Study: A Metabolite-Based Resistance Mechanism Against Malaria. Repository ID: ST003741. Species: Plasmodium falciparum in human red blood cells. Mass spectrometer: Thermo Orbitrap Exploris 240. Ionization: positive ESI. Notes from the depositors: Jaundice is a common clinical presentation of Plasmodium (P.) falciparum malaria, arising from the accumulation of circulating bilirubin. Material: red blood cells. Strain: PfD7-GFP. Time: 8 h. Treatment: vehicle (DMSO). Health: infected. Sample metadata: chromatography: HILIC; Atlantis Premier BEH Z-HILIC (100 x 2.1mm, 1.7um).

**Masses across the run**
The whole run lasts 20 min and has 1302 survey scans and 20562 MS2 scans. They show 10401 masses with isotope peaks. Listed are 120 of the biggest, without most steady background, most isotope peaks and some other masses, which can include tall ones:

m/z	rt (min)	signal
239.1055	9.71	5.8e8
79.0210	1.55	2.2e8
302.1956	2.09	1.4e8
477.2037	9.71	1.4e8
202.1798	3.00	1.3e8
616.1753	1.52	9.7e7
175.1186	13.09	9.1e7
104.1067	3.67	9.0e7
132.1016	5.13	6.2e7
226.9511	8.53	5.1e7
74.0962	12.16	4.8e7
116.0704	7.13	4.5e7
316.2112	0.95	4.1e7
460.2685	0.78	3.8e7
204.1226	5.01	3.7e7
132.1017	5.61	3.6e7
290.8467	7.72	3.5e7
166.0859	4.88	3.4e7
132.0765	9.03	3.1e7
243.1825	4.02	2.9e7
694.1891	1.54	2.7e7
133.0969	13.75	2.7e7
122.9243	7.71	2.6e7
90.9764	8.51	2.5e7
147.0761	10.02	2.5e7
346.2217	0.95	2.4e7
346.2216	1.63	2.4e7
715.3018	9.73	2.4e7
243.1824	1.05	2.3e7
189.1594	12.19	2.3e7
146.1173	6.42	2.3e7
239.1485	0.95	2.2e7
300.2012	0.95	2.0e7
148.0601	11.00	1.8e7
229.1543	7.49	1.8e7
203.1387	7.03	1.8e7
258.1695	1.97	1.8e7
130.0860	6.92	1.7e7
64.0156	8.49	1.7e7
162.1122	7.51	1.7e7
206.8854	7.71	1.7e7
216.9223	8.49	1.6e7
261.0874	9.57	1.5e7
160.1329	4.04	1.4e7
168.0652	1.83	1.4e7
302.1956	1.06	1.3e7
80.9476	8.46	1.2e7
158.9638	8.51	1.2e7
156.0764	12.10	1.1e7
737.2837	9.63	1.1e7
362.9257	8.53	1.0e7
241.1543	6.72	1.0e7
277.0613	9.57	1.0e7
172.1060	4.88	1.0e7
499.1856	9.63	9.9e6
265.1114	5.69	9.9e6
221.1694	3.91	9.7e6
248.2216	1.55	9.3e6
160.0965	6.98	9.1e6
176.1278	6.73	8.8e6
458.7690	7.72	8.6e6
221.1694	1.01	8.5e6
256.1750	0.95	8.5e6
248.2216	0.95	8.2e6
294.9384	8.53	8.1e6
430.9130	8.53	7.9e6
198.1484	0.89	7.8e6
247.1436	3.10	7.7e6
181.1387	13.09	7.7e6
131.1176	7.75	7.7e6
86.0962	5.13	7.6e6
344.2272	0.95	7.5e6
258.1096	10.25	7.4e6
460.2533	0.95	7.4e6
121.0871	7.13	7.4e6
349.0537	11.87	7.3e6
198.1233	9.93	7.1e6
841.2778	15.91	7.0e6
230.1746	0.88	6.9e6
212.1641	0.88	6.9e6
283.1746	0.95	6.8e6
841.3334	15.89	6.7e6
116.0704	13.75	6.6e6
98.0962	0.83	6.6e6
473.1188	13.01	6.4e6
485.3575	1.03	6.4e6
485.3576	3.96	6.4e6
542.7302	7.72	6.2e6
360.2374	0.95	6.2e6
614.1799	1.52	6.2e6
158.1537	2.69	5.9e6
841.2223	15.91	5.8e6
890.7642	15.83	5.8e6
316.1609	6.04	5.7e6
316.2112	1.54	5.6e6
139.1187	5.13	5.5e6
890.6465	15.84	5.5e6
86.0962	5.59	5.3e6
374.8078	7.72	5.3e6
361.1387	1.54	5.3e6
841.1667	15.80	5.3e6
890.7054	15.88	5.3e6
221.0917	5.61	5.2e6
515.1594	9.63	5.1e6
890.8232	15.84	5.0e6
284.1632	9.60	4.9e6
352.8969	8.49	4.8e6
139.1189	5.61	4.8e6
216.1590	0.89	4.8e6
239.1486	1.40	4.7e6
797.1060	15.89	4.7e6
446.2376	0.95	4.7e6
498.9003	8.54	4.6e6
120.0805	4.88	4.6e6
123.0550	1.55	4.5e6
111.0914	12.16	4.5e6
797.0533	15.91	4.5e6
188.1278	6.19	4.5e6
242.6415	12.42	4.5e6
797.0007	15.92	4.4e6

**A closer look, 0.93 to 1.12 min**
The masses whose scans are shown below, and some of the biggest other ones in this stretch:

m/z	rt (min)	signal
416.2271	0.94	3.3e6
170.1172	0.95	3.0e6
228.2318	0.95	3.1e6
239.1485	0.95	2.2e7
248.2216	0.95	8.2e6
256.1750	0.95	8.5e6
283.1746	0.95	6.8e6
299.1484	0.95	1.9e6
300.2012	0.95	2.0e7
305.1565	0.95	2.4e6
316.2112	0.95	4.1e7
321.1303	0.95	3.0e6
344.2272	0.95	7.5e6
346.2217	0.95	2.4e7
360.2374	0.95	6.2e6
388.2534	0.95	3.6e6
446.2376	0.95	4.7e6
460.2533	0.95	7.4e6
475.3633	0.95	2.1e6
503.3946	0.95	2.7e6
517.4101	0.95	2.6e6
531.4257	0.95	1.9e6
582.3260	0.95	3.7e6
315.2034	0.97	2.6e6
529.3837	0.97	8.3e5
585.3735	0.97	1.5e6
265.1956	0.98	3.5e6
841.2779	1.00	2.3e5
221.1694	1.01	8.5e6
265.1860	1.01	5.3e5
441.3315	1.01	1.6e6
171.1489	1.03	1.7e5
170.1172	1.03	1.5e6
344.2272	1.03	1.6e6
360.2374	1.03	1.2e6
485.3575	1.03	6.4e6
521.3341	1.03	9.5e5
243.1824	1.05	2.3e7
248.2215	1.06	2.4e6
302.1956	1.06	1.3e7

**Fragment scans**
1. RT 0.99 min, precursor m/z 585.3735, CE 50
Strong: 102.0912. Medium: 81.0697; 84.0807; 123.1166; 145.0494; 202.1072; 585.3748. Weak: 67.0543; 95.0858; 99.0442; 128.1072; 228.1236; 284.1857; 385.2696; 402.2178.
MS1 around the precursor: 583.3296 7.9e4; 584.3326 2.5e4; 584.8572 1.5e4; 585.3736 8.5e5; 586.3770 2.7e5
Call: Best ion formula, uncertain: C30H53N2O9+.
Candidates for C30H52N2O9 [M+H]+, with the chance of each:
- CC1(C)CC(OC(=O)CCC(=O)OC2CC(C)(C)N(CCOC(=O)CCC(=O)O)C(C)(C)C2)CC(C)(C)N1CCO (in silico): 0.10
- something else: 0.90
Assigned peaks:
- 585.3748 C30H53N2O9+ (precursor)
- 385.2696 C20H37N2O5+
- 284.1857 C15H26NO4+
- 202.1072 C9H16NO4+
- 145.0494 C6H9O4+
- 128.1072 C7H14NO+
- 123.1166 C9H15+
- 102.0912 C5H12NO+
- 84.0807 C5H10N+
- 81.0697 C6H9+

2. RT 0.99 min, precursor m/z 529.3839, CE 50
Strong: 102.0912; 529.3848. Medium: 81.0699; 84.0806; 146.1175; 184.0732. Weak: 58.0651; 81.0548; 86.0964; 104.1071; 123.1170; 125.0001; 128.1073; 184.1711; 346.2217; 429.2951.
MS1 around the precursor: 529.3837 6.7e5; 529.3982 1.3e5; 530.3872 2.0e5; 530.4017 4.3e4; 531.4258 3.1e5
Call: C28H53N2O7+; most likely C28H52N2O7 as [M+H]+. No structure assigned.
Assigned peaks:
- 529.3848 C28H53N2O7+ (precursor)
- 429.2951 C22H41N2O6+
- 346.2217 C17H32NO6+
- 146.1175 C7H16NO2+
- 128.1073 C7H14NO+
- 123.1170 C9H15+
- 104.1071 C5H14NO+
- 102.0912 C5H12NO+
- 86.0964 C5H12N+
- 84.0806 C5H10N+
- 81.0699 C6H9+
- 58.0651 C3H8N+

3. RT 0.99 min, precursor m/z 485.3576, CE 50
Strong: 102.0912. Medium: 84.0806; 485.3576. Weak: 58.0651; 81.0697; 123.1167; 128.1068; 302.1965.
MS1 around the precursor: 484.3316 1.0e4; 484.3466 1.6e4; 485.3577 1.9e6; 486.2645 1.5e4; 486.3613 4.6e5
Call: Ion formula C26H49N2O6+; adduct and structure open. Likely class: Piperidines.
Assigned peaks:
- 485.3576 C26H49N2O6+ (precursor)
- 302.1965 C15H28NO5+
- 128.1068 C7H14NO+
- 123.1167 C9H15+
- 102.0912 C5H12NO+
- 84.0806 C5H10N+
- 81.0697 C6H9+
- 58.0651 C3H8N+

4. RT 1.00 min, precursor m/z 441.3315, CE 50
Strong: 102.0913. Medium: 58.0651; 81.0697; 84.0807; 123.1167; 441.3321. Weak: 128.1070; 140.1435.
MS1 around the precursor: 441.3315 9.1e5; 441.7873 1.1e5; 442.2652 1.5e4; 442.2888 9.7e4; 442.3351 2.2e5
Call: C24H45N2O5+; most likely C24H44N2O5 as [M+H]+. No structure assigned. Likely class: Piperidines.
Candidates for C24H44N2O5 [M+H]+, with the chance of each:
- CC1(C)CC(OC(=O)CCC(=O)OC2CC(C)(C)N(CCO)C(C)(C)C2)CC(C)(C)N1 (in silico): 0.16
- something else: 0.84
Assigned peaks:
- 441.3321 C24H45N2O5+ (precursor)
- 140.1435 C9H18N+
- 128.1070 C7H14NO+
- 123.1167 C9H15+
- 102.0913 C5H12NO+
- 84.0807 C5H10N+
- 81.0697 C6H9+
- 58.0651 C3H8N+

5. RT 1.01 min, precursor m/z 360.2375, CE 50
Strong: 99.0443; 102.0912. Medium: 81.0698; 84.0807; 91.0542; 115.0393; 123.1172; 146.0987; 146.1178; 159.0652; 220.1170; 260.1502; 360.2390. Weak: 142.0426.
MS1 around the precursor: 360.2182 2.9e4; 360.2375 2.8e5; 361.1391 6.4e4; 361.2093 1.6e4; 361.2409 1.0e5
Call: Best ion formula, uncertain: C18H34NO6+.
Assigned peaks:
- 360.2390 C18H34NO6+ (precursor)
- 220.1170 C9H18NO5+
- 159.0652 C7H11O4+
- 146.1178 C7H16NO2+
- 123.1172 C9H15+
- 115.0393 C5H7O3+
- 102.0912 C5H12NO+
- 99.0443 C5H7O2+
- 91.0542 C7H7+
- 84.0807 C5H10N+
- 81.0698 C6H9+

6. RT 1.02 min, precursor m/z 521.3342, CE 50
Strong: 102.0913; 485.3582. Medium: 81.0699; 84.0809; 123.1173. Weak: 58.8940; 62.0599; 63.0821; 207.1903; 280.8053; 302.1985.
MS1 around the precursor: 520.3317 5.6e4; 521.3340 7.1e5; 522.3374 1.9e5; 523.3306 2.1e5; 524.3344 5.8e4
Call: Best ion formula, uncertain: C22H50NO12+. The selected precursor is its M+1 isotope peak.

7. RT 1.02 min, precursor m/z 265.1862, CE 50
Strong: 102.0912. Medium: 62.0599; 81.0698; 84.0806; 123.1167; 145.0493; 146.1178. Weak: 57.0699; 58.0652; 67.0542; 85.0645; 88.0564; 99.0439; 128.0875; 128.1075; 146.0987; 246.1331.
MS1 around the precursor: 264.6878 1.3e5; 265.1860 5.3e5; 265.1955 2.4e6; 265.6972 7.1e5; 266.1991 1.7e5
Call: Low-mass fragments fit 146.1178 C7H16NO2+, 102.0912 C5H12NO+, 84.0806 C5H10N+, 62.0599 C2H8NO+, 58.0652 C3H8N+. Possible markers: 84.0806 (lysine or pipecolate immonium). Candidate ion formulas, none certain: C10H25N4O4+, score 0.33. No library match. The spectrum may be mixed.

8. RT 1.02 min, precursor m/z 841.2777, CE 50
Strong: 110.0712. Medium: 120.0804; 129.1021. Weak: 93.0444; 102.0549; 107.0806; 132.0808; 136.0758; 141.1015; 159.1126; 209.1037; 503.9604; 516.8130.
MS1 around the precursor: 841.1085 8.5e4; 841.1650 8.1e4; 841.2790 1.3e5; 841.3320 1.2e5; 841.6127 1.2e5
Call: Low-mass fragments fit 159.1126 C7H15N2O2+, 136.0758 C8H10NO+, 132.0808 C9H10N+, 129.1021 C6H13N2O+, 120.0804 C8H10N+, 110.0712 C5H8N3+, 102.0549 C4H8NO2+, 93.0444 C5H5N2+. Possible markers: 120.0804 (phenylalanine immonium), 110.0712 (histidine immonium). No formula scored well. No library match. The spectrum may be mixed.

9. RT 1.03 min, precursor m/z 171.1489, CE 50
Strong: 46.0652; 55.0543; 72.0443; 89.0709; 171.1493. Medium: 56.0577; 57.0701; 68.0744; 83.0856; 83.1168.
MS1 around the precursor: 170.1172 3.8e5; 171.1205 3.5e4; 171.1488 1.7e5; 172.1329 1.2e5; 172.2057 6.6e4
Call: C9H18N2O, seen as [M+H]+; assigned to 3-Cyclohexyl-1,1-dimethylurea, CN(C)C(=O)NC1CCCCC1. Likely class: Organic carbonic acids and derivatives.
Candidates for C9H18N2O [M+H]+, with the chance of each:
- 3-Cyclohexyl-1,1-dimethylurea, CN(C)C(=O)NC1CCCCC1: 0.90
- something else: 0.10
Assigned peaks:
- 171.1493 C9H19N2O+ (precursor)
- 89.0709 C3H9N2O+
- 83.0856 C6H11+
- 72.0443 C3H6NO+
- 57.0701 C4H9+
- 55.0543 C4H7+
- 46.0652 C2H8N+

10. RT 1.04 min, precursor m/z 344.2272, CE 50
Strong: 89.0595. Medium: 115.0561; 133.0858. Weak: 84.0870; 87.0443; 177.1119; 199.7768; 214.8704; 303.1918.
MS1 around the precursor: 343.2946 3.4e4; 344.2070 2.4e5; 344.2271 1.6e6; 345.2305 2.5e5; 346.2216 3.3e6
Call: C14H30O8, seen as [M+NH4]+; assigned to heptaethylene glycol, OCCOCCOCCOCCOCCOCCOCCO. Likely class: Organooxygen compounds.
Candidates for C14H30O8 [M+NH4]+, with the chance of each:
- heptaethylene glycol, OCCOCCOCCOCCOCCOCCOCCO: 0.91
- something else: 0.09
Assigned peaks:
- 177.1119 C8H17O4+
- 133.0858 C6H13O3+
- 89.0595 C4H9O2+
- 87.0443 C4H7O2+

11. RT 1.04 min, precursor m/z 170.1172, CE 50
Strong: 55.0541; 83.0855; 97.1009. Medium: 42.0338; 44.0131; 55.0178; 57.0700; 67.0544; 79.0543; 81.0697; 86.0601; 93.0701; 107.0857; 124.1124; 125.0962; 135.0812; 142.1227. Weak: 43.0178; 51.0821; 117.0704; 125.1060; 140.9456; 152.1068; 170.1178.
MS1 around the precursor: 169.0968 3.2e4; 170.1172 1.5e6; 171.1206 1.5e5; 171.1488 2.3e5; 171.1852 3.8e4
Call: Ion formula C9H16NO2+; adduct and structure open.
Assigned peaks:
- 170.1178 C9H16NO2+ (precursor)
- 152.1068 C9H14NO+
- 142.1227 C8H16NO+
- 135.0812 C9H11O+
- 125.0962 C8H13O+
- 124.1124 C8H14N+
- 117.0704 C9H9+
- 107.0857 C8H11+
- 97.1009 C7H13+
- 93.0701 C7H9+
- 86.0601 C4H8NO+
- 83.0855 C6H11+
- 81.0697 C6H9+
- 79.0543 C6H7+
- 67.0544 C5H7+
- 57.0700 C4H9+
- 55.0541 C4H7+
- 55.0178 C3H3O+
- 44.0131 CH2NO+
- 43.0178 C2H3O+
- 42.0338 C2H4N+

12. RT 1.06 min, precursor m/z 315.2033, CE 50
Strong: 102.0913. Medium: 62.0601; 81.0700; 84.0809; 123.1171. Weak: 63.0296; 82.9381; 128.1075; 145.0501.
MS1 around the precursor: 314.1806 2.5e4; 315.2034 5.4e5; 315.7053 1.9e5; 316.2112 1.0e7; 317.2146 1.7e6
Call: Reads as multiply charged ion. Another ion of the same compound would help confirm this.

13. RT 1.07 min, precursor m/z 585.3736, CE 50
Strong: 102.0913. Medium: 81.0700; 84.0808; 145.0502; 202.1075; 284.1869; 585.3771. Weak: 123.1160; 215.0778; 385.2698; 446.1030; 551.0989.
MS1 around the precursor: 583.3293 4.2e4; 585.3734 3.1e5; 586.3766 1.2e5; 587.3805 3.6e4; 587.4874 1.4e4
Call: Best ion formula, uncertain: C30H53N2O9+.
Candidates for C30H52N2O9 [M+H]+, with the chance of each:
- CC1(C)CC(OC(=O)CCC(=O)OC2CC(C)(C)N(CCOC(=O)CCC(=O)O)C(C)(C)C2)CC(C)(C)N1CCO (in silico): 0.10
- something else: 0.90
Assigned peaks:
- 585.3771 C30H53N2O9+ (precursor)
- 385.2698 C20H37N2O5+
- 202.1075 C9H16NO4+
- 145.0502 C6H9O4+
- 123.1160 C9H15+
- 102.0913 C5H12NO+
- 84.0808 C5H10N+
- 81.0700 C6H9+

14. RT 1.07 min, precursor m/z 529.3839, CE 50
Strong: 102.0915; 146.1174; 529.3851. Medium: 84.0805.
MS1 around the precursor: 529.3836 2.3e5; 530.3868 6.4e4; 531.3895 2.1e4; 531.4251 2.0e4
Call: Best ion formula, uncertain: C28H53N2O7+.
Assigned peaks:
- 529.3851 C28H53N2O7+ (precursor)
- 146.1174 C7H16NO2+
- 102.0915 C5H12NO+
- 84.0805 C5H10N+

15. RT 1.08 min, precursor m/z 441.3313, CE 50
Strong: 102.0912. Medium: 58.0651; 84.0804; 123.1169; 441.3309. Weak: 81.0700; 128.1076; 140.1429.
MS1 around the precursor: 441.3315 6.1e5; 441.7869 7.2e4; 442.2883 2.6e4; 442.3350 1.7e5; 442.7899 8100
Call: C24H45N2O5+; most likely C24H44N2O5 as [M+H]+. No structure assigned. Likely class: Piperidines.
Candidates for C24H44N2O5 [M+H]+, with the chance of each:
- CC1(C)CC(OC(=O)CCC(=O)OC2CC(C)(C)N(CCO)C(C)(C)C2)CC(C)(C)N1 (in silico): 0.16
- something else: 0.84
Assigned peaks:
- 441.3309 C24H45N2O5+ (precursor)
- 128.1076 C7H14NO+
- 123.1169 C9H15+
- 102.0912 C5H12NO+
- 84.0804 C5H10N+
- 81.0700 C6H9+
- 58.0651 C3H8N+

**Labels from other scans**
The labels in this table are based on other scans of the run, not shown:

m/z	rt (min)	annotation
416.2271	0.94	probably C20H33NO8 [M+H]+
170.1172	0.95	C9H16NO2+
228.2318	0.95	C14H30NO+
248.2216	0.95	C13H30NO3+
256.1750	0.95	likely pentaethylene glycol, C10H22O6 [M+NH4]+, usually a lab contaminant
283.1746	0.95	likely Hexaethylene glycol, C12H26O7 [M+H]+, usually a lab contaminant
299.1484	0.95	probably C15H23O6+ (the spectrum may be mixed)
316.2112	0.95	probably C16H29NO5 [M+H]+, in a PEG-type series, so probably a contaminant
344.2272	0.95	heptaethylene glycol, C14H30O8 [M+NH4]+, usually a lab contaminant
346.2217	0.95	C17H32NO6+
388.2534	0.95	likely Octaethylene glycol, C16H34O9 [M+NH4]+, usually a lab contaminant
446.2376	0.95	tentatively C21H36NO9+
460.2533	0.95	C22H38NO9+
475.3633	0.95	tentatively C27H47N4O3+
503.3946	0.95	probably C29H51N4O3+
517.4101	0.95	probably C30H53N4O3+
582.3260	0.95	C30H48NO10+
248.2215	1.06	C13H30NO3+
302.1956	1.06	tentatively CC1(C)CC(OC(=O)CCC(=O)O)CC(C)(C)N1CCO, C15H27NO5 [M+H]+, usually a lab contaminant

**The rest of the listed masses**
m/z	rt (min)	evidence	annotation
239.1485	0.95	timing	probably [M+H]+ of the molecule that gives 256.1750 (likely pentaethylene glycol), usually a lab contaminant
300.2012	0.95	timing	probably [M+NH4]+ of the molecule that gives 283.1746 (likely Hexaethylene glycol), usually a lab contaminant
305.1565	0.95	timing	probably [M+Na]+ of the molecule that gives 283.1746 (likely Hexaethylene glycol), usually a lab contaminant
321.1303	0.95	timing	probably [M+K]+ of the molecule that gives 283.1746 (likely Hexaethylene glycol), usually a lab contaminant
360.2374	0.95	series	likely a PEG-type polymer or detergent, in a series 44.026 Da apart in neutral mass
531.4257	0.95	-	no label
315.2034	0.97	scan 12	probably a multiply charged ion
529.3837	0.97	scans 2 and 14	probably C28H52N2O7 [M+H]+
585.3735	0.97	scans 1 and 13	tentatively C30H53N2O9+
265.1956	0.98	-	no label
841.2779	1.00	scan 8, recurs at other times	no label (perhaps background, or a peak's tail)
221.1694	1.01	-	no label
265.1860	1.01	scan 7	no label
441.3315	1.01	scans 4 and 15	probably C24H44N2O5 [M+H]+
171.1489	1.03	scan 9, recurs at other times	3-Cyclohexyl-1,1-dimethylurea, C9H18N2O [M+H]+ (perhaps background, or a peak's tail)
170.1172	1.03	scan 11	C9H16NO2+
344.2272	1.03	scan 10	heptaethylene glycol, C14H30O8 [M+NH4]+, usually a lab contaminant
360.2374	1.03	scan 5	tentatively C18H34NO6+
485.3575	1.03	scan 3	C26H49N2O6+
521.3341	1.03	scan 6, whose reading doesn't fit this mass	no label
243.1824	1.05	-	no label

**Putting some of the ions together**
- At 0.95 min, 2 masses probably come from one molecule, likely pentaethylene glycol (C10H22O6), usually a lab contaminant: 256.1750 [M+NH4]+ and 239.1485 [M+H]+.
- At 0.95 min, 4 masses probably come from one molecule, likely Hexaethylene glycol (C12H26O7), usually a lab contaminant: 283.1746 [M+H]+, 305.1565 [M+Na]+, 300.2012 [M+NH4]+ and 321.1303 [M+K]+.